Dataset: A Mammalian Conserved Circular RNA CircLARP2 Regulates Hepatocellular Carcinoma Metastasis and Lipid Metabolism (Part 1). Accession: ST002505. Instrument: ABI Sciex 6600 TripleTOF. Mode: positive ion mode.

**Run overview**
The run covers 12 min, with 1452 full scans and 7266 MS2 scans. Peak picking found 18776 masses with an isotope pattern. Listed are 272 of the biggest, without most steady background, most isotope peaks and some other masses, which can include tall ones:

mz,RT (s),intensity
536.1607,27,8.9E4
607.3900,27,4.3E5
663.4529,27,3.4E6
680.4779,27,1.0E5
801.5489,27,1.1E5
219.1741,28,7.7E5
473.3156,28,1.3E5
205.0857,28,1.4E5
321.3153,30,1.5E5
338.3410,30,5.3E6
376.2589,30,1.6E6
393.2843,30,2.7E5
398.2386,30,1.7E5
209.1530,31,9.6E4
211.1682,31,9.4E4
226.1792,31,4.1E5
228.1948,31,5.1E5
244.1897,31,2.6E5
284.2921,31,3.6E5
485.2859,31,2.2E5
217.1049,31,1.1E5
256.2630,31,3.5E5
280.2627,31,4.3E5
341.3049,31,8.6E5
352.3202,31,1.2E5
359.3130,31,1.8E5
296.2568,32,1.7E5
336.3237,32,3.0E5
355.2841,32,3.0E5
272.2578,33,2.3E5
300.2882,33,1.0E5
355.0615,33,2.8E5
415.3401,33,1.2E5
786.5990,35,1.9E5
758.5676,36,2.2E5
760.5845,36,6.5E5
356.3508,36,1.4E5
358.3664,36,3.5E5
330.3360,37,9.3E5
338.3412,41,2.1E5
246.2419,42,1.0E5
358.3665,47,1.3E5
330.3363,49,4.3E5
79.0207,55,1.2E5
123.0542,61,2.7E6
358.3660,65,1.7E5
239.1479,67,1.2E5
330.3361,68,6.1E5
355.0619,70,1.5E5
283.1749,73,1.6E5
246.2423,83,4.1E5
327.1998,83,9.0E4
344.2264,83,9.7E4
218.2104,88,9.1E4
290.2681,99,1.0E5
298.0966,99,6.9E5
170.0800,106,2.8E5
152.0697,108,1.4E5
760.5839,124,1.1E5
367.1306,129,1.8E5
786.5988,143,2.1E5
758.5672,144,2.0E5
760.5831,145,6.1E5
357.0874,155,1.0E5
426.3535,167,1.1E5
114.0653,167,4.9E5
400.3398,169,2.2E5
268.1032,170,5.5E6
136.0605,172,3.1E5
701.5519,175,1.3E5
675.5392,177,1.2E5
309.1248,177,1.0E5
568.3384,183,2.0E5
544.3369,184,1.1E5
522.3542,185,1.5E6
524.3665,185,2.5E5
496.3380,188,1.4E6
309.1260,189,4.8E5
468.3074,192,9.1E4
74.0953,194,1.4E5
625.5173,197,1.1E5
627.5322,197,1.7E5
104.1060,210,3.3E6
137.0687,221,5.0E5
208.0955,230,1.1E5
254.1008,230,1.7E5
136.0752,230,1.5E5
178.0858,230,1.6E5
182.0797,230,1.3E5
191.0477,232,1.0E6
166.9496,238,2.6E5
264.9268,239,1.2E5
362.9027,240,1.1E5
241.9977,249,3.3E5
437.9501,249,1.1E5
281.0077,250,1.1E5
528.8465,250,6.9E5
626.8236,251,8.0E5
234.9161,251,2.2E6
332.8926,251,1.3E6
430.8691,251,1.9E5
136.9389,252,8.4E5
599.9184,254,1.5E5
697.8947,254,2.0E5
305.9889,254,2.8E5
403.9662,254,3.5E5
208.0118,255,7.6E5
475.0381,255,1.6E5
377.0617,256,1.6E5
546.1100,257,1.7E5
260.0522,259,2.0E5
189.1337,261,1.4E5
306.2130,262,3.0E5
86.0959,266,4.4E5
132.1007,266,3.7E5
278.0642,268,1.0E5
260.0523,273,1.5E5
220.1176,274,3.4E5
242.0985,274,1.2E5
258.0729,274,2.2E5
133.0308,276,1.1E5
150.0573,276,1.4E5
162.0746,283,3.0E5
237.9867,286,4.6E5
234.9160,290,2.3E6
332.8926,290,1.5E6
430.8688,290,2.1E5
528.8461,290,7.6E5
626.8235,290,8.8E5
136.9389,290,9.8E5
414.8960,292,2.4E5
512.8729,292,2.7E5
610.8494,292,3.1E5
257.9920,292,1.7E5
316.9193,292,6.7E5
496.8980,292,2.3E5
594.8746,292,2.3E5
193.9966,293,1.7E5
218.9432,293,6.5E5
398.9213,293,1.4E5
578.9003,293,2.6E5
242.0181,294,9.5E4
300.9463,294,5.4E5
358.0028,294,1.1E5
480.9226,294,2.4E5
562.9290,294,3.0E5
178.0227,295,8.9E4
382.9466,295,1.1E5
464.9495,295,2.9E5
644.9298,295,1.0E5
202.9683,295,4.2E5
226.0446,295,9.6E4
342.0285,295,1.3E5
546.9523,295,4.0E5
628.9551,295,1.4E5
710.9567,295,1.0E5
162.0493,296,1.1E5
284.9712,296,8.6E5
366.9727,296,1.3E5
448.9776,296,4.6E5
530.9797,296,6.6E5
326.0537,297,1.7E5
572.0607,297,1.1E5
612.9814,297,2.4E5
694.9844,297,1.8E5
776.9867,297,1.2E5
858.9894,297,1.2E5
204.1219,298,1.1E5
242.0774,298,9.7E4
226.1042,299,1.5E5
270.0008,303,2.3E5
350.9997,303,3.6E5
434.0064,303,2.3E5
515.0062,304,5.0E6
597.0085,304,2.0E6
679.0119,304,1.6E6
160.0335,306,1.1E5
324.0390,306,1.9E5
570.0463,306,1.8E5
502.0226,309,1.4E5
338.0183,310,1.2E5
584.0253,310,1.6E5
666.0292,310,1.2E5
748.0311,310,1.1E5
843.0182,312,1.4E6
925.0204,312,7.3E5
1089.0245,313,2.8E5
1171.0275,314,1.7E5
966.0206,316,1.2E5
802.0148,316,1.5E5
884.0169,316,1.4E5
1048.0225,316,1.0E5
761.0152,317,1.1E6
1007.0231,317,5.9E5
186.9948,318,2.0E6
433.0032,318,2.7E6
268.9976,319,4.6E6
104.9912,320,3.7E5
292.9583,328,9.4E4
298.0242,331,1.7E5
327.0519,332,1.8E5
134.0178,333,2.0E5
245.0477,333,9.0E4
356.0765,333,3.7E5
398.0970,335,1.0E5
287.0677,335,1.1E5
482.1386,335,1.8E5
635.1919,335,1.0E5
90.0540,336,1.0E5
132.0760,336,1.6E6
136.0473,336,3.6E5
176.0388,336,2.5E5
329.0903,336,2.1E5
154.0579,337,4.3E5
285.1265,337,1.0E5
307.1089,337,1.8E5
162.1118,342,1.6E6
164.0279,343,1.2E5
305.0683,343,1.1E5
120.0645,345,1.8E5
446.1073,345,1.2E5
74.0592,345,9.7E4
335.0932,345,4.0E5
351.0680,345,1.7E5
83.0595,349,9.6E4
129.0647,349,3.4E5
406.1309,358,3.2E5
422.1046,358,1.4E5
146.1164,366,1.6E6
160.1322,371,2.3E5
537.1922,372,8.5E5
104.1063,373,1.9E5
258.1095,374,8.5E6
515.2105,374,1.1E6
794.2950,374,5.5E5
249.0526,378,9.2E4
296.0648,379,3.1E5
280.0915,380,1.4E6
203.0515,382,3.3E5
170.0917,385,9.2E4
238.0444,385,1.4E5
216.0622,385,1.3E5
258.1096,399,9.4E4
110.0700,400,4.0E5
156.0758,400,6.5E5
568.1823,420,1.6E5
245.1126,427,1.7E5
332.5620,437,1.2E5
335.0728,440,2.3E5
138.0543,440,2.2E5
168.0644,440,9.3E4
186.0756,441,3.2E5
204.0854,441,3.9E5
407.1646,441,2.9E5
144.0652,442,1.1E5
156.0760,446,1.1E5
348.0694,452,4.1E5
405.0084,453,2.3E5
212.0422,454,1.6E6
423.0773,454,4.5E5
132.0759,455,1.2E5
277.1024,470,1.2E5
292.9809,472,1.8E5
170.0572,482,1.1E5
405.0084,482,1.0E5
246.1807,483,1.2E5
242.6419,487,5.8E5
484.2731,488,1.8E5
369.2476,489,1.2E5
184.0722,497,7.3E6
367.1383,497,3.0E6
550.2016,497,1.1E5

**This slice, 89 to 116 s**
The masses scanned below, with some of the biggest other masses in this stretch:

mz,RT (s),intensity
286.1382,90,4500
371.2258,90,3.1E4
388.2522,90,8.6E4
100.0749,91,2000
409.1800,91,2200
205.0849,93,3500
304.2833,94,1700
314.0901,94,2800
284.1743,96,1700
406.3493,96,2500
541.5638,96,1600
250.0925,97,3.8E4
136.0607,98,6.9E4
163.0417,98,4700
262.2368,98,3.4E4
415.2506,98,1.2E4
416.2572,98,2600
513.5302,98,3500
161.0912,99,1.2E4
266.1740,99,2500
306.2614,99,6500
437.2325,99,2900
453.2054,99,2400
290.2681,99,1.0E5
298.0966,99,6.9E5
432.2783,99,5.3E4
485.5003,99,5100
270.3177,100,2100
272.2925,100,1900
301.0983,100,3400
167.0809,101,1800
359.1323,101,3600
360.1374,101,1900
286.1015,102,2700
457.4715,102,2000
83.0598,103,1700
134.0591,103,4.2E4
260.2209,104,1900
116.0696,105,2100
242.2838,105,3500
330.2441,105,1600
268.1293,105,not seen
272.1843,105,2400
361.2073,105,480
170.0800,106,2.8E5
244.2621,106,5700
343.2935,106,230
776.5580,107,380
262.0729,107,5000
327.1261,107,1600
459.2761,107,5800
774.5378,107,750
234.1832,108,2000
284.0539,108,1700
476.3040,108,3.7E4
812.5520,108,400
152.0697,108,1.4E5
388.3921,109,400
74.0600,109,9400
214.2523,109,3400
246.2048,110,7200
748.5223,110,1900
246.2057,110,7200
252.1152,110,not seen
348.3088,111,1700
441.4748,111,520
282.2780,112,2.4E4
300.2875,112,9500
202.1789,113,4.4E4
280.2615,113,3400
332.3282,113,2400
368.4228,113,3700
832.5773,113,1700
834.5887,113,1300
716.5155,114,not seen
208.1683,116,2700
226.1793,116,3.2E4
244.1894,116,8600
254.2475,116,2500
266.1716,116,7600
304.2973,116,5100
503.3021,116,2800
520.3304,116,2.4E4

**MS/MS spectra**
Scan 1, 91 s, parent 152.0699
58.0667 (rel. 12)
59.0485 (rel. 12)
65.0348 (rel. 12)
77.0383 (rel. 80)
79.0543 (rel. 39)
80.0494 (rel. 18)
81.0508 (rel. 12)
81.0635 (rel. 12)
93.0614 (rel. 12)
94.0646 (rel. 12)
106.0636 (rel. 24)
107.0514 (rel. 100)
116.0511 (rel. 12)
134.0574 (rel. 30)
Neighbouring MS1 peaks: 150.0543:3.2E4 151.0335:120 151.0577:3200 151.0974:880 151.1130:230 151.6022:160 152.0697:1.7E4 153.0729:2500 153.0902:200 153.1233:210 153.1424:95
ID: Ion formula C8H10NO2+; adduct and structure open.

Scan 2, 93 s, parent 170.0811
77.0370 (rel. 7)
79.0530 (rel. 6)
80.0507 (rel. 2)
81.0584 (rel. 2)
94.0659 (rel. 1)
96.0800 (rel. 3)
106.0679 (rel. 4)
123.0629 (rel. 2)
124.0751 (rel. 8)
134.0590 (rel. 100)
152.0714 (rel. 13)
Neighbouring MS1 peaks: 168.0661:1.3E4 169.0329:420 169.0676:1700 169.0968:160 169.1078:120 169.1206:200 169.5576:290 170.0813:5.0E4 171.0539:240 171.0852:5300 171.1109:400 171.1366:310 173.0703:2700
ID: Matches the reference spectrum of pyridoxine. Formula C8H11NO3, ion [M+H]+, structure Cc1ncc(CO)c(CO)c1O. (Pyridines and derivatives).
Peaks: 152.0714 C8H10NO2+ (H2O lost) | 134.0590 C8H8NO+ (2 H2O lost) | 124.0751 C7H10NO+ (CH2O2 lost) | 96.0800 C6H10N+ (C2H2O3 lost) | 94.0659 C6H8N+ (C2H4O3 lost) | 80.0507 C5H6N+ (C3H6O3 lost) | 79.0530 C6H7+ (C2H5NO3 lost) | 77.0370 C6H5+ (C2H7NO3 lost)

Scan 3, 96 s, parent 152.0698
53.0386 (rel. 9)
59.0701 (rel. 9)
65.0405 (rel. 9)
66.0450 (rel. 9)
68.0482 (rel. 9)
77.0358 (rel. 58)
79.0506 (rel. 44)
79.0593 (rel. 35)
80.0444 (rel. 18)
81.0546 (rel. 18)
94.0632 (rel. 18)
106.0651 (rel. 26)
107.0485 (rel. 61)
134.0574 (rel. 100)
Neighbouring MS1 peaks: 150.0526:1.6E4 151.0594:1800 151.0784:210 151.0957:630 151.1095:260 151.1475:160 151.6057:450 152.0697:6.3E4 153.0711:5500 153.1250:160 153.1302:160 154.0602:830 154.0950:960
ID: Comes out with scan 2, and together they fit one molecule, C8H11NO3, as [M+H]+ there and [M+H-H2O]+ here. The ion is then C8H10NO2+.

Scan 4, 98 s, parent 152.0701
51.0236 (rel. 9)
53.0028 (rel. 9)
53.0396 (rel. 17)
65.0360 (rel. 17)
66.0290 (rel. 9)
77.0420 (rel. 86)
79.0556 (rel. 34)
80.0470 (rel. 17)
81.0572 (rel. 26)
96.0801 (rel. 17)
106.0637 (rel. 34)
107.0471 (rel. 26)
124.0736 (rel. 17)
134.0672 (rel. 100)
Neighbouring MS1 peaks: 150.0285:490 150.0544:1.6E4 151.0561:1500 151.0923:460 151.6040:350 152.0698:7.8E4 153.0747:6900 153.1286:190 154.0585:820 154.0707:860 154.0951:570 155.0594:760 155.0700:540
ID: Comes out with scan 2, and together they fit one molecule, C8H11NO3, as [M+H]+ there and [M+H-H2O]+ here. The ion is then C8H10NO2+.

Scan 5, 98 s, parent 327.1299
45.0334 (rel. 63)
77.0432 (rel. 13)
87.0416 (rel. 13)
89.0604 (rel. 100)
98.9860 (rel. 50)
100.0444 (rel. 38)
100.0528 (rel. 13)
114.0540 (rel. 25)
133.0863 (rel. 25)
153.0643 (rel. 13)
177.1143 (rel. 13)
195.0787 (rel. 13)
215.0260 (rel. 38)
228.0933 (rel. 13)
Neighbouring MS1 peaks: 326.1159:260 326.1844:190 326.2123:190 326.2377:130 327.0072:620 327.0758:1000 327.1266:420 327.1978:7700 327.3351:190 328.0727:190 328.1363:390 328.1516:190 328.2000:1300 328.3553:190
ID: Fragments with one fitting formula: 89.0604 C4H9O2+, 45.0334 C2H5O+. Possible markers: 89.0604 (polyethylene glycol unit).

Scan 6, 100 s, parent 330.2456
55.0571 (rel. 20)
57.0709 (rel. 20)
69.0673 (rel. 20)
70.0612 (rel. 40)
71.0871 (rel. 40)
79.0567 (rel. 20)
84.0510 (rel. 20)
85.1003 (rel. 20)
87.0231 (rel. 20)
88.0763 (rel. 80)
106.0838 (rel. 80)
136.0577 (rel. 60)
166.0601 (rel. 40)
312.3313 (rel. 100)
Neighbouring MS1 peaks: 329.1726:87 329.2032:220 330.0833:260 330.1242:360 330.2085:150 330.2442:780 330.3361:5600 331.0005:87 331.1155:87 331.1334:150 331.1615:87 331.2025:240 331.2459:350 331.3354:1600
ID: Fragments with one fitting formula: 88.0763 C4H10NO+, 85.1003 C6H13+, 57.0709 C4H9+. The spectrum may be mixed.

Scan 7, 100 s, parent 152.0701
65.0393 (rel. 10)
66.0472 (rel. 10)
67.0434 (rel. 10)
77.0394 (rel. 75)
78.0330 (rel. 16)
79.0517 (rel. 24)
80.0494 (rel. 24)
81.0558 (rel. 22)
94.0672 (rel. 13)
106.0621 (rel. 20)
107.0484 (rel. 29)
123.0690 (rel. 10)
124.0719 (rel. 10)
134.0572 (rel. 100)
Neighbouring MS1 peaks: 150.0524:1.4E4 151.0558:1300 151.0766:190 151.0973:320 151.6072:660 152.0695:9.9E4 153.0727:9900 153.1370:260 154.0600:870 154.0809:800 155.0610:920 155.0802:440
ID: Elutes with scan 2, and the two masses fit one molecule, C8H11NO3, as [M+H]+ there and [M+H-H2O]+ here. The ion is then C8H10NO2+.
Peaks: 107.0484 C7H7O+ (CH3NO lost) | 80.0494 C5H6N+ (C3H4O2 lost) | 78.0330 C5H4N+ (C3H6O2 lost) | 77.0394 C6H5+ (C2H5NO2 lost) | 65.0393 C5H5+ (C3H5NO2 lost)

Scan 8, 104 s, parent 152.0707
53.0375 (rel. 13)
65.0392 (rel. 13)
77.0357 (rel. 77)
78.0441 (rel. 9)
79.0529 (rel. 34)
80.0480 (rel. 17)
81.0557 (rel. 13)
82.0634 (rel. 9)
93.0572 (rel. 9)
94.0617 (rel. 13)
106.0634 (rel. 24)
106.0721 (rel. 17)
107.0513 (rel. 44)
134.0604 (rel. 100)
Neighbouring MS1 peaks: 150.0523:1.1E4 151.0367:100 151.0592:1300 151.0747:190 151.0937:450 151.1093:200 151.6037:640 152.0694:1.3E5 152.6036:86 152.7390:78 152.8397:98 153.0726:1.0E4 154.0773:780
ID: Elutes with scan 2, and the two masses fit one molecule, C8H11NO3, as [M+H]+ there and [M+H-H2O]+ here. The ion is then C8H10NO2+.
Peaks: 134.0604 C8H8NO+ (H2O lost) | 80.0480 C5H6N+ (C3H4O2 lost) | 79.0529 C6H7+ (C2H3NO2 lost) | 65.0392 C5H5+ (C3H5NO2 lost) | 53.0375 C4H5+ (C4H5NO2 lost)

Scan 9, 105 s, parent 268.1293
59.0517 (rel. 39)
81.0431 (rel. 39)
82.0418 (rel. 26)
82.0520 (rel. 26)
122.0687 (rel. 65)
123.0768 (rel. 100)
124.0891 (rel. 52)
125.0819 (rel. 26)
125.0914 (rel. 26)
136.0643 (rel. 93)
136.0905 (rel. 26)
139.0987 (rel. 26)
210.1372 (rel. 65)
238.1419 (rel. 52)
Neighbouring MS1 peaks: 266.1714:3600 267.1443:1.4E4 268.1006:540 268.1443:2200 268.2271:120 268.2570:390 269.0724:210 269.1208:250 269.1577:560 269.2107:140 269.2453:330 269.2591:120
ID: Ranked ion formulas (unconfirmed): C12H18N3O4+ 0.67. If right, neutral C12H17N3O4, [M+H]+. Under C12H18N3O4+: assigned product ions: 123.0768 C3H11N2O3+, 81.0431 C4H5N2+.

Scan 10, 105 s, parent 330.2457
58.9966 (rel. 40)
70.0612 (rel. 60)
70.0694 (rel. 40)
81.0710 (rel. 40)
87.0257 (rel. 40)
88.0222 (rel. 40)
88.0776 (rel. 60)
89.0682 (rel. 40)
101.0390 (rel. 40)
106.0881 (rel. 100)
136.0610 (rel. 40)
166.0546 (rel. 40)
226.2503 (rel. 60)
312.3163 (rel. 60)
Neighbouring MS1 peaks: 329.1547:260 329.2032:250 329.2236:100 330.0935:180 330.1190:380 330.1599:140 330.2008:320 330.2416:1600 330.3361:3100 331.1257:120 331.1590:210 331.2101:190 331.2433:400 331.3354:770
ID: Fragments with one fitting formula: 101.0390 C8H5+, 81.0710 C6H9+.

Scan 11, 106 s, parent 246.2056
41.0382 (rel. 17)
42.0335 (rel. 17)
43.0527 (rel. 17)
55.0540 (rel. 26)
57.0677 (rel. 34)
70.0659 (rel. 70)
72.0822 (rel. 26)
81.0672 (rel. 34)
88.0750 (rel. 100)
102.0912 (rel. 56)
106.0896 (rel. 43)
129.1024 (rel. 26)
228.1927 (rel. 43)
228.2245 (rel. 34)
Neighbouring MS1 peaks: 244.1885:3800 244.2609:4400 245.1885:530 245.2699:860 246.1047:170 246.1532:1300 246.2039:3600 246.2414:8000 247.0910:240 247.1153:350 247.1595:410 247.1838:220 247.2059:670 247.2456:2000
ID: Ion formula probably C13H28NO3+. (p = 0.78) The spectrum may be mixed.
Peaks: 102.0912 C5H12NO+ | 88.0750 C4H10NO+ | 72.0822 C4H10N+ | 70.0659 C4H8N+ | 55.0540 C4H7+ | 43.0527 C3H7+ | 42.0335 C2H4N+ | 41.0382 C3H5+

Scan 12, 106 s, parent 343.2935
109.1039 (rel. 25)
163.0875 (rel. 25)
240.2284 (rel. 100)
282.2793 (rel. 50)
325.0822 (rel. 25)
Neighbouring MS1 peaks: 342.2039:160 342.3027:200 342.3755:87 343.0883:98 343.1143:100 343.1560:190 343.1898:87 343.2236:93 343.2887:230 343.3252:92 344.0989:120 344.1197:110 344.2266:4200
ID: Ion formula probably C19H39N2O3+. Much of the strong signal is not assigned to this ion.

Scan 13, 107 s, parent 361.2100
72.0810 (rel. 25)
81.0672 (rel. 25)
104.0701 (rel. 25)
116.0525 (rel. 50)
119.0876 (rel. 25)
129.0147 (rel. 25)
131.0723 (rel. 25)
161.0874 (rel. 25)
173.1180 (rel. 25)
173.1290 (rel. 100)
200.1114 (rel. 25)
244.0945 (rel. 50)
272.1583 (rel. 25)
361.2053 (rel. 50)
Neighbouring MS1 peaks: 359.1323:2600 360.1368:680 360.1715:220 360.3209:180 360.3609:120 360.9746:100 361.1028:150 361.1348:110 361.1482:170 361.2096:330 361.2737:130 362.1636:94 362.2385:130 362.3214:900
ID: Fragments with one fitting formula: 104.0701 C4H10NO2+, 72.0810 C4H10N+. The spectrum may be mixed.

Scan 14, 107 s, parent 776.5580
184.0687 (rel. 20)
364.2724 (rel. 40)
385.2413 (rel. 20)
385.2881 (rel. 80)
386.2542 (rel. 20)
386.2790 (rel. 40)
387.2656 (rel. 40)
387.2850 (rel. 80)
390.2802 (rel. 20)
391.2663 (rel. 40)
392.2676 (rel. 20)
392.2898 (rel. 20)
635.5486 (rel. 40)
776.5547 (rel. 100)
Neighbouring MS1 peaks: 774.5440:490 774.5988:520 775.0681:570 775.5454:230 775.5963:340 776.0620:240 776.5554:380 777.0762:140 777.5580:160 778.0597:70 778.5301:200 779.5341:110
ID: Ion formula probably C45H79NO7P+. (p = 0.71) The spectrum may be mixed.
Peaks: 776.5547 precursor | 635.5486 C40H76O3P+ | 392.2898 C20H43NO4P+ | 390.2802 C27H36NO+ | 386.2790 C21H41NO3P+

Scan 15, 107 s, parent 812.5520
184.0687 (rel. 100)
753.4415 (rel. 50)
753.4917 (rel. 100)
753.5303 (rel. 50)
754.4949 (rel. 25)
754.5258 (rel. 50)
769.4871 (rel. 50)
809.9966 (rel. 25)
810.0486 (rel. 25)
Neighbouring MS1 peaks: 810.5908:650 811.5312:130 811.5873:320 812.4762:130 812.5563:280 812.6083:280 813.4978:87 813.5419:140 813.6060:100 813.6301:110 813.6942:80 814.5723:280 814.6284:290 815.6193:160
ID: Ion formula C46H80NNaO7P+; adduct and structure open. Another ion of the same compound would help confirm this. The spectrum may be mixed.

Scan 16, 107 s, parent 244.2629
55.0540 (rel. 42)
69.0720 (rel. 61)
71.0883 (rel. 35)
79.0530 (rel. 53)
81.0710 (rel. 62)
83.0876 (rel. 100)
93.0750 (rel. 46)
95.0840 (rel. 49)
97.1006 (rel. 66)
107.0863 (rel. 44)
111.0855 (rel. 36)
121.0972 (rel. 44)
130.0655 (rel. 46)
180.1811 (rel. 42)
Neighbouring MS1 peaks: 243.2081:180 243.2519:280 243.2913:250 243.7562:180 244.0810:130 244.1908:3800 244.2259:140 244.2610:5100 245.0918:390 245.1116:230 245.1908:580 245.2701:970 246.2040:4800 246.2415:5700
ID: Unknown.

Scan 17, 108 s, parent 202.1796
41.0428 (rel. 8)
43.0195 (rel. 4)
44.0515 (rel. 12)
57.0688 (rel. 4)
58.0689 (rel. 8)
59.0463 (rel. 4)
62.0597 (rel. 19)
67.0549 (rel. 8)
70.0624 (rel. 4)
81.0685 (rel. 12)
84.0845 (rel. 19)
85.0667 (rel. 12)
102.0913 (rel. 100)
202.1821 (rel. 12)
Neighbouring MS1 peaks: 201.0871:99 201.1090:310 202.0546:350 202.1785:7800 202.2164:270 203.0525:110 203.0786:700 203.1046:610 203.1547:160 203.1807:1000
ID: 4-Hydroxy-1-(2-hydroxyethyl)-2,2,6,6-tetramethylpiperidine, C11H23NO2, [M+H]+, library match (level 2). SMILES CC1(C)CC(O)CC(C)(C)N1CCO Stereochemistry is not determined.
Peaks: 202.1821 precursor | 102.0913 C5H12NO+ | 81.0685 C6H9+ | 67.0549 C5H7+ | 62.0597 C2H8NO+ | 57.0688 C4H9+

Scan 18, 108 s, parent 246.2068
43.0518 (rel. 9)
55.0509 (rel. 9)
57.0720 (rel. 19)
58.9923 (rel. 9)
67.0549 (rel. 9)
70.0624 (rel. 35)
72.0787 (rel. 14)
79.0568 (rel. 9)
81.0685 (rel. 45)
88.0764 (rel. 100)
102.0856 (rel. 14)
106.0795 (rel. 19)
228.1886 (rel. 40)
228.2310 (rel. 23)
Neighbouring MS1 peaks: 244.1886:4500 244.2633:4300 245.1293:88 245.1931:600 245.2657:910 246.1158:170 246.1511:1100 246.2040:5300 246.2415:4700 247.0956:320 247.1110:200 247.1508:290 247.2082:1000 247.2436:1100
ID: Ion formula probably C13H28NO3+. This scan alone may not settle the call. The spectrum may be mixed.

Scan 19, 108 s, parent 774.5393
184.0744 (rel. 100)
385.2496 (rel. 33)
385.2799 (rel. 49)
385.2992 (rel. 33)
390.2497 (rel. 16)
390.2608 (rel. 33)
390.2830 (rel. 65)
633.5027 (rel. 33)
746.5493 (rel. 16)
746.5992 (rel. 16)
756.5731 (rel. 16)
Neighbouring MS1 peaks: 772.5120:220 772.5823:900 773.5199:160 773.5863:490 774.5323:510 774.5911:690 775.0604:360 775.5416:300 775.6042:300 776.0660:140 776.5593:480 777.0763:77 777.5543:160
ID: Ion formula probably C45H77NO7P+. (p = 0.80) Likely class: Glycerophospholipids. The spectrum may be mixed.
Peaks: 746.5493 C44H77NO6P+ (CO lost)

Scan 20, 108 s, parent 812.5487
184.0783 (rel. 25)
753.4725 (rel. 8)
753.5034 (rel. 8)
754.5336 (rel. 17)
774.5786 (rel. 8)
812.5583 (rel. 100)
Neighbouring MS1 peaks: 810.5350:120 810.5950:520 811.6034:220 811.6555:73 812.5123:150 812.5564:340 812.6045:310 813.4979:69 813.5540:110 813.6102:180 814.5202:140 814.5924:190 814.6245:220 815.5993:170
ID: Ion formula probably C46H80NNaO7P+. Another ion of the same compound would help confirm this. The spectrum may be mixed.

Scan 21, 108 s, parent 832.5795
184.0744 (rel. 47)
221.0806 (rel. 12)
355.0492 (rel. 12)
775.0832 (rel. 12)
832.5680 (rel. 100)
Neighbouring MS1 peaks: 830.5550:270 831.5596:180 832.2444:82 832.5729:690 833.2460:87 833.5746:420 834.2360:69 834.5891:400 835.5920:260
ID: Ion C48H83NO8P+, likely [M+H]+ of C48H82NO8P; structure open. (p = 0.81).
Peaks: 221.0806 C12H13O4+

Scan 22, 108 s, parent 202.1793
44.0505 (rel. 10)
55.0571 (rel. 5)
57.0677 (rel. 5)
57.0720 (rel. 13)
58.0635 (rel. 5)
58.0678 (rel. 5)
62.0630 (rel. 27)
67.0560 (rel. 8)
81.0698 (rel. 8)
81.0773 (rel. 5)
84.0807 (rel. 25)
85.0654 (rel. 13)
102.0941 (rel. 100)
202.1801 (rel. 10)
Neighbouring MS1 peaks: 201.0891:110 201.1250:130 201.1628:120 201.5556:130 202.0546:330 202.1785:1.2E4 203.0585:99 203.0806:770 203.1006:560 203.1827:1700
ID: Ion formula C11H24NO2+; adduct and structure open. This scan alone may not settle the call. Much of the strong signal is not assigned to this ion.

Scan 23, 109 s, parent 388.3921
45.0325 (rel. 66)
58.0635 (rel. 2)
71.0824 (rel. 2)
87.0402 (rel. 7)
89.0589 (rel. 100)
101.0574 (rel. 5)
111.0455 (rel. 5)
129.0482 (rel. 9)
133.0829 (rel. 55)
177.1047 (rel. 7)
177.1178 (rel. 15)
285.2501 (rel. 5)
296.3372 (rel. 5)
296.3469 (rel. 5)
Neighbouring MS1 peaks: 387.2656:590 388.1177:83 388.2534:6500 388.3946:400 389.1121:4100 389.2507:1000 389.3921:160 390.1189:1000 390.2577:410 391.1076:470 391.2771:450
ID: Ion formula probably C27H50N+. Much of the strong signal is not assigned to this ion. The spectrum may be mixed.

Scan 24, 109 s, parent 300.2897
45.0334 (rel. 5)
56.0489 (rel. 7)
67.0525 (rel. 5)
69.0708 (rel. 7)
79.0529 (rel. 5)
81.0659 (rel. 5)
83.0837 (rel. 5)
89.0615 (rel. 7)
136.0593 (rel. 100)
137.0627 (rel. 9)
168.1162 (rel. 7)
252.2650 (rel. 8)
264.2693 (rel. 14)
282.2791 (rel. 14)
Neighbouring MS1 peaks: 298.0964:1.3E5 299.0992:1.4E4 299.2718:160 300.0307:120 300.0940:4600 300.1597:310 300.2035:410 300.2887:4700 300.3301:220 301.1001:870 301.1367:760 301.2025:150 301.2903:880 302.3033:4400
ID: Ion formula C18H38NO2+; adduct and structure open. This scan alone may not settle the call. Much of the strong signal is not assigned to this ion. The spectrum may be mixed.

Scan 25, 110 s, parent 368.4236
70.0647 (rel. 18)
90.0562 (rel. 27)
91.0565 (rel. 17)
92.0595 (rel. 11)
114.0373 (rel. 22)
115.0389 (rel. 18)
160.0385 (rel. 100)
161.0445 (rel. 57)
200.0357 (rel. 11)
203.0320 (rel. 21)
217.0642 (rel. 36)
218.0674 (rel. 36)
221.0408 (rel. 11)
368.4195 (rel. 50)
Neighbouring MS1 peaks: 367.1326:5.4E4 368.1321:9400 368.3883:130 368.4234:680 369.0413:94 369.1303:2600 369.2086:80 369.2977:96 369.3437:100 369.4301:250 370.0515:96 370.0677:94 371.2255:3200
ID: Fragments with one fitting formula: 115.0389 C5H7O3+, 90.0562 C3H8NO2+, 70.0647 C4H8N+. Possible markers: 70.0647 (proline immonium). The spectrum may be mixed.

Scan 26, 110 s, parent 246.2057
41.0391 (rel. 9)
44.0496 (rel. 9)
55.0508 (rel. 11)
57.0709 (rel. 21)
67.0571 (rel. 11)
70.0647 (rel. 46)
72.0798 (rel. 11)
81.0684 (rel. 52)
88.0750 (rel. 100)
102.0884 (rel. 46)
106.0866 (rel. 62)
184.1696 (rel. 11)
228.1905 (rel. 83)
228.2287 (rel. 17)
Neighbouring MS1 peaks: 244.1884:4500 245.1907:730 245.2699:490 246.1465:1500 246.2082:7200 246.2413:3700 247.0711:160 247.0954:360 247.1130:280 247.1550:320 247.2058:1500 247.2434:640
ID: Fragments with one fitting formula: 106.0866 C4H12NO2+, 88.0750 C4H10NO+, 72.0798 C4H10N+, 70.0647 C4H8N+, 57.0709 C4H9+, 44.0496 C2H6N+, 41.0391 C3H5+. Possible markers: 70.0647 (proline immonium).

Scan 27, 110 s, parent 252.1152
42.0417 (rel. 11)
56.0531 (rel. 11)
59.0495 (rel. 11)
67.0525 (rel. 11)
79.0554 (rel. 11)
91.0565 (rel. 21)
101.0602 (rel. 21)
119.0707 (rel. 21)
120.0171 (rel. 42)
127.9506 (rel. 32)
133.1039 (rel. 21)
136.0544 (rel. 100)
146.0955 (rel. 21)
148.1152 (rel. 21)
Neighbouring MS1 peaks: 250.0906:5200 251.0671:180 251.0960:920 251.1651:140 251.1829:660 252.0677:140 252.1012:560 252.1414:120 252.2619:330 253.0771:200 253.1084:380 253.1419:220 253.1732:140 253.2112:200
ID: Fragments with one fitting formula: 79.0554 C6H7+, 59.0495 C3H7O+.

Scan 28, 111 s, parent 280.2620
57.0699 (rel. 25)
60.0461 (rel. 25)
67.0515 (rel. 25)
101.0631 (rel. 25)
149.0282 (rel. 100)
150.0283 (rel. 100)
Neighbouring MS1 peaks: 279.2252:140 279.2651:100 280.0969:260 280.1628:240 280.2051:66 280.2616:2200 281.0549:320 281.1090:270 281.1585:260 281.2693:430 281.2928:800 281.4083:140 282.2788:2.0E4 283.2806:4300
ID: Ion formula probably C16H35NNaO+. Another ion of the same compound would help confirm this. Much of the strong signal is not assigned to this ion.

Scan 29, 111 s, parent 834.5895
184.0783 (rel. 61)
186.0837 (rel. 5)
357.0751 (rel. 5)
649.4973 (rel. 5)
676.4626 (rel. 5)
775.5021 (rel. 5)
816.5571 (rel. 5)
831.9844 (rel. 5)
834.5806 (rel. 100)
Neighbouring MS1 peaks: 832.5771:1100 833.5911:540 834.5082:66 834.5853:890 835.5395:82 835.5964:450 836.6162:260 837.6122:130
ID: Ion formula probably C48H83NO8P+. The selected precursor is its M+2 isotope peak.

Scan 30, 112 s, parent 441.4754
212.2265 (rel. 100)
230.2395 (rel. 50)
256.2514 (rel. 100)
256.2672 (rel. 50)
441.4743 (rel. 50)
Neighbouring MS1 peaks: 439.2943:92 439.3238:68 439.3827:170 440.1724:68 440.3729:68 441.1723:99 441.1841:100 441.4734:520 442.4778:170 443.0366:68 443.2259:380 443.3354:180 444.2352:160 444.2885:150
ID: Ion formula C28H61N2O+; adduct and structure open. This scan alone may not settle the call. The spectrum may be mixed.

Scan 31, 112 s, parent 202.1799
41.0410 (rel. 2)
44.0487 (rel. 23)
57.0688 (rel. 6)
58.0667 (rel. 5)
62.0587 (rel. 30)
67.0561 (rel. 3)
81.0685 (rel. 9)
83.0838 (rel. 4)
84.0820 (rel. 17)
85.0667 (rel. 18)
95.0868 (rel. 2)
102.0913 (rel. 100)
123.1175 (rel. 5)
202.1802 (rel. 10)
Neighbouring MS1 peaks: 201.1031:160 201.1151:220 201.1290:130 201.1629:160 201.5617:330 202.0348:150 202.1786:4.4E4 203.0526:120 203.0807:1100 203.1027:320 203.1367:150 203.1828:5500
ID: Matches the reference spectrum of 4-Hydroxy-1-(2-hydroxyethyl)-2,2,6,6-tetramethylpiperidine. Formula C11H23NO2, ion [M+H]+, structure CC1(C)CC(O)CC(C)(C)N1CCO.
Peaks: 202.1802 precursor | 123.1175 C9H15+ | 102.0913 C5H12NO+ | 95.0868 C7H11+ | 84.0820 C5H10N+ tetrahydropyridinium (piperidine type) | 81.0685 C6H9+ | 62.0587 C2H8NO+ | 57.0688 C4H9+ | 44.0487 C2H6N+

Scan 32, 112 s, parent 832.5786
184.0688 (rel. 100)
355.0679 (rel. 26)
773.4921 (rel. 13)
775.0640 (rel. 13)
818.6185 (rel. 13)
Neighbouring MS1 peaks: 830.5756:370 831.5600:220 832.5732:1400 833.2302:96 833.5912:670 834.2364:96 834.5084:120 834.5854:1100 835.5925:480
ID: Ion formula probably C48H83NO8P+. This scan alone may not settle the call.

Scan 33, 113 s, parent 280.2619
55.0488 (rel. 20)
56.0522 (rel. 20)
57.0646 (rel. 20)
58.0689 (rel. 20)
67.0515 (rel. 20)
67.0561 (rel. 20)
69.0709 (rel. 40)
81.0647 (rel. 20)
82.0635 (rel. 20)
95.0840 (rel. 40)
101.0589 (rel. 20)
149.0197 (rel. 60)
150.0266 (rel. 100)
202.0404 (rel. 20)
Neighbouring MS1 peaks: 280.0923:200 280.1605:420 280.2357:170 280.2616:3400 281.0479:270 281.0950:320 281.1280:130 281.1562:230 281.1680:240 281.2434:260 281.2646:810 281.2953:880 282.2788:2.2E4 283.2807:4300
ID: Fragments with one fitting formula: 69.0709 C5H9+.

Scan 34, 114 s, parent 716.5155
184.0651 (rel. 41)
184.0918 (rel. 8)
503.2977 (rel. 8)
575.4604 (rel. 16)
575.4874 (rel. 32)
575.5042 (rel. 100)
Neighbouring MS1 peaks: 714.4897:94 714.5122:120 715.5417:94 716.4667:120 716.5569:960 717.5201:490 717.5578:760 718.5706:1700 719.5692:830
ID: Ion formula probably C39H75NO8P+. (p = 0.59).
Peaks: 575.5042 C37H67O4+ | 575.4604 C36H64O3P+

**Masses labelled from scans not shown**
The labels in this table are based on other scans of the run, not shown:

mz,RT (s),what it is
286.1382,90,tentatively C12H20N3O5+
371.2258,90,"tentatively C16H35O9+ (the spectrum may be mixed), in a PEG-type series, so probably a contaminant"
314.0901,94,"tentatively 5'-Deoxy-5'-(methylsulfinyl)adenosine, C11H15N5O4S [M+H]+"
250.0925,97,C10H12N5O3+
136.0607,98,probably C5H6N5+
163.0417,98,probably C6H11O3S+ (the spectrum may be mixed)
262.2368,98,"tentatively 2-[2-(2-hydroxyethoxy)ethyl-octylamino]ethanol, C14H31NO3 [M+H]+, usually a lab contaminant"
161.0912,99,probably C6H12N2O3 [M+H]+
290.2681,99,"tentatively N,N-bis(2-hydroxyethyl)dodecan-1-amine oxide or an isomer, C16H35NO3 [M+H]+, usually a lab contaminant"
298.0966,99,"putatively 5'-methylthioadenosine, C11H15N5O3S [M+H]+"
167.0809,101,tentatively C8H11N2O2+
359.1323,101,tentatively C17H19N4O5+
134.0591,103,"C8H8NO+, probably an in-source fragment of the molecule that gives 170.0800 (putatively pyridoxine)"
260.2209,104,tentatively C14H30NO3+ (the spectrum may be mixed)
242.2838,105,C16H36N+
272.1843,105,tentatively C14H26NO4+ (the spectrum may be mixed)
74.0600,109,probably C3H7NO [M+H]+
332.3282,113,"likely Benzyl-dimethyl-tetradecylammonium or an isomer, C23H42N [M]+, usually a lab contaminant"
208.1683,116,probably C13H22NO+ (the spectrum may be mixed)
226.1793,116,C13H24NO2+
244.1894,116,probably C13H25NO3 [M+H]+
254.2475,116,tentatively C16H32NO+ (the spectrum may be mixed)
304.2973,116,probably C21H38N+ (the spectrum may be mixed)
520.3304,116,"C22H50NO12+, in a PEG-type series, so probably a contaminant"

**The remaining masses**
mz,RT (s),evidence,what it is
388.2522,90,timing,"probably [M+NH4]+ of the molecule that gives 371.2258 (tentatively C16H34O9), in a PEG-type series, so probably a contaminant"
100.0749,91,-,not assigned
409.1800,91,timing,"probably [M+K]+ of the molecule that gives 371.2258 (tentatively C16H34O9), in a PEG-type series, so probably a contaminant"
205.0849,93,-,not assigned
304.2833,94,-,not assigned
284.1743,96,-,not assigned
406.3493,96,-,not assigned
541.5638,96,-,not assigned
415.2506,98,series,"probably a PEG-type polymer or detergent, in a series 44.026 Da apart in neutral mass"
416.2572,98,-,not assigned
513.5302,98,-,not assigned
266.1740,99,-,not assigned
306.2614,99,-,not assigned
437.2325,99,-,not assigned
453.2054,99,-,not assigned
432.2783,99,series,"probably a PEG-type polymer or detergent, in a series 44.026 Da apart in neutral mass"
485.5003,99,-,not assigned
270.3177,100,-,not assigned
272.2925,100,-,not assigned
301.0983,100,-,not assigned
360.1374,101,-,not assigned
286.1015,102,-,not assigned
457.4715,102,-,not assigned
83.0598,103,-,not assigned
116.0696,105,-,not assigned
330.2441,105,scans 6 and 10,not assigned
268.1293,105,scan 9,not assigned
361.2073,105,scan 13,not assigned
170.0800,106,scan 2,"putatively pyridoxine, C8H11NO3 [M+H]+"
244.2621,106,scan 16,not assigned
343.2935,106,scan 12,tentatively C19H39N2O3+ (the spectrum may be mixed)
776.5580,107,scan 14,tentatively C45H79NO7P+ (the spectrum may be mixed)
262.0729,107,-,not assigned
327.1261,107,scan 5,not assigned
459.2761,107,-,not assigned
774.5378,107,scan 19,tentatively C45H77NO7P+ (the spectrum may be mixed)
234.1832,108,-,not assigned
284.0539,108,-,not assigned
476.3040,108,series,"probably a PEG-type polymer or detergent, in a series 44.026 Da apart in neutral mass"
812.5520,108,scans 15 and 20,probably C46H80NNaO7P+ (the spectrum may be mixed)
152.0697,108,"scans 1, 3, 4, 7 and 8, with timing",probably [M+H-H2O]+ of the molecule that gives 170.0800 (putatively pyridoxine)
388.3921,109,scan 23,tentatively C27H50N+ (the spectrum may be mixed)
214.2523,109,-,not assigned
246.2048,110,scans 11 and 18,tentatively C13H28NO3+ (the spectrum may be mixed)
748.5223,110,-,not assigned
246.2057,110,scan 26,not assigned
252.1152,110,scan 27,not assigned
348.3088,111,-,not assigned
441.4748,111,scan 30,probably C28H61N2O+ (the spectrum may be mixed)
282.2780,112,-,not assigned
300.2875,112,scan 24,probably C18H38NO2+ (the spectrum may be mixed)
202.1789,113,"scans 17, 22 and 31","putatively 4-Hydroxy-1-(2-hydroxyethyl)-2,2,6,6-tetramethylpiperidine, C11H23NO2 [M+H]+, usually a lab contaminant"
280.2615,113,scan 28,tentatively C16H35NNaO+ (the spectrum may be mixed)
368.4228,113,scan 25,not assigned
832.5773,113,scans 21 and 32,probably C48H82NO8P [M+H]+
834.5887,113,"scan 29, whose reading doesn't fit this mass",not assigned
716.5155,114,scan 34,"tentatively C39H75NO8P+ (not in the survey scan, so doubtful)"
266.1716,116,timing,probably [M+Na]+ of the molecule that gives 244.1894 (C13H25NO3)
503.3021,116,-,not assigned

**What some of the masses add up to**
- At 90 s, 3 masses probably come from one molecule, C16H34O9, in a PEG-type series, so probably a contaminant: 371.2258 [M+H]+, 388.2522 [M+NH4]+ and 409.1800 [M+K]+.
- At 106 s, 3 masses probably come from one molecule, putatively pyridoxine (C8H11NO3): 170.0800 [M+H]+, 152.0697 [M+H-H2O]+ and 134.0591 fragment.
- At 116 s, 2 masses probably come from one molecule, C13H25NO3: 244.1894 [M+H]+ and 266.1716 [M+Na]+.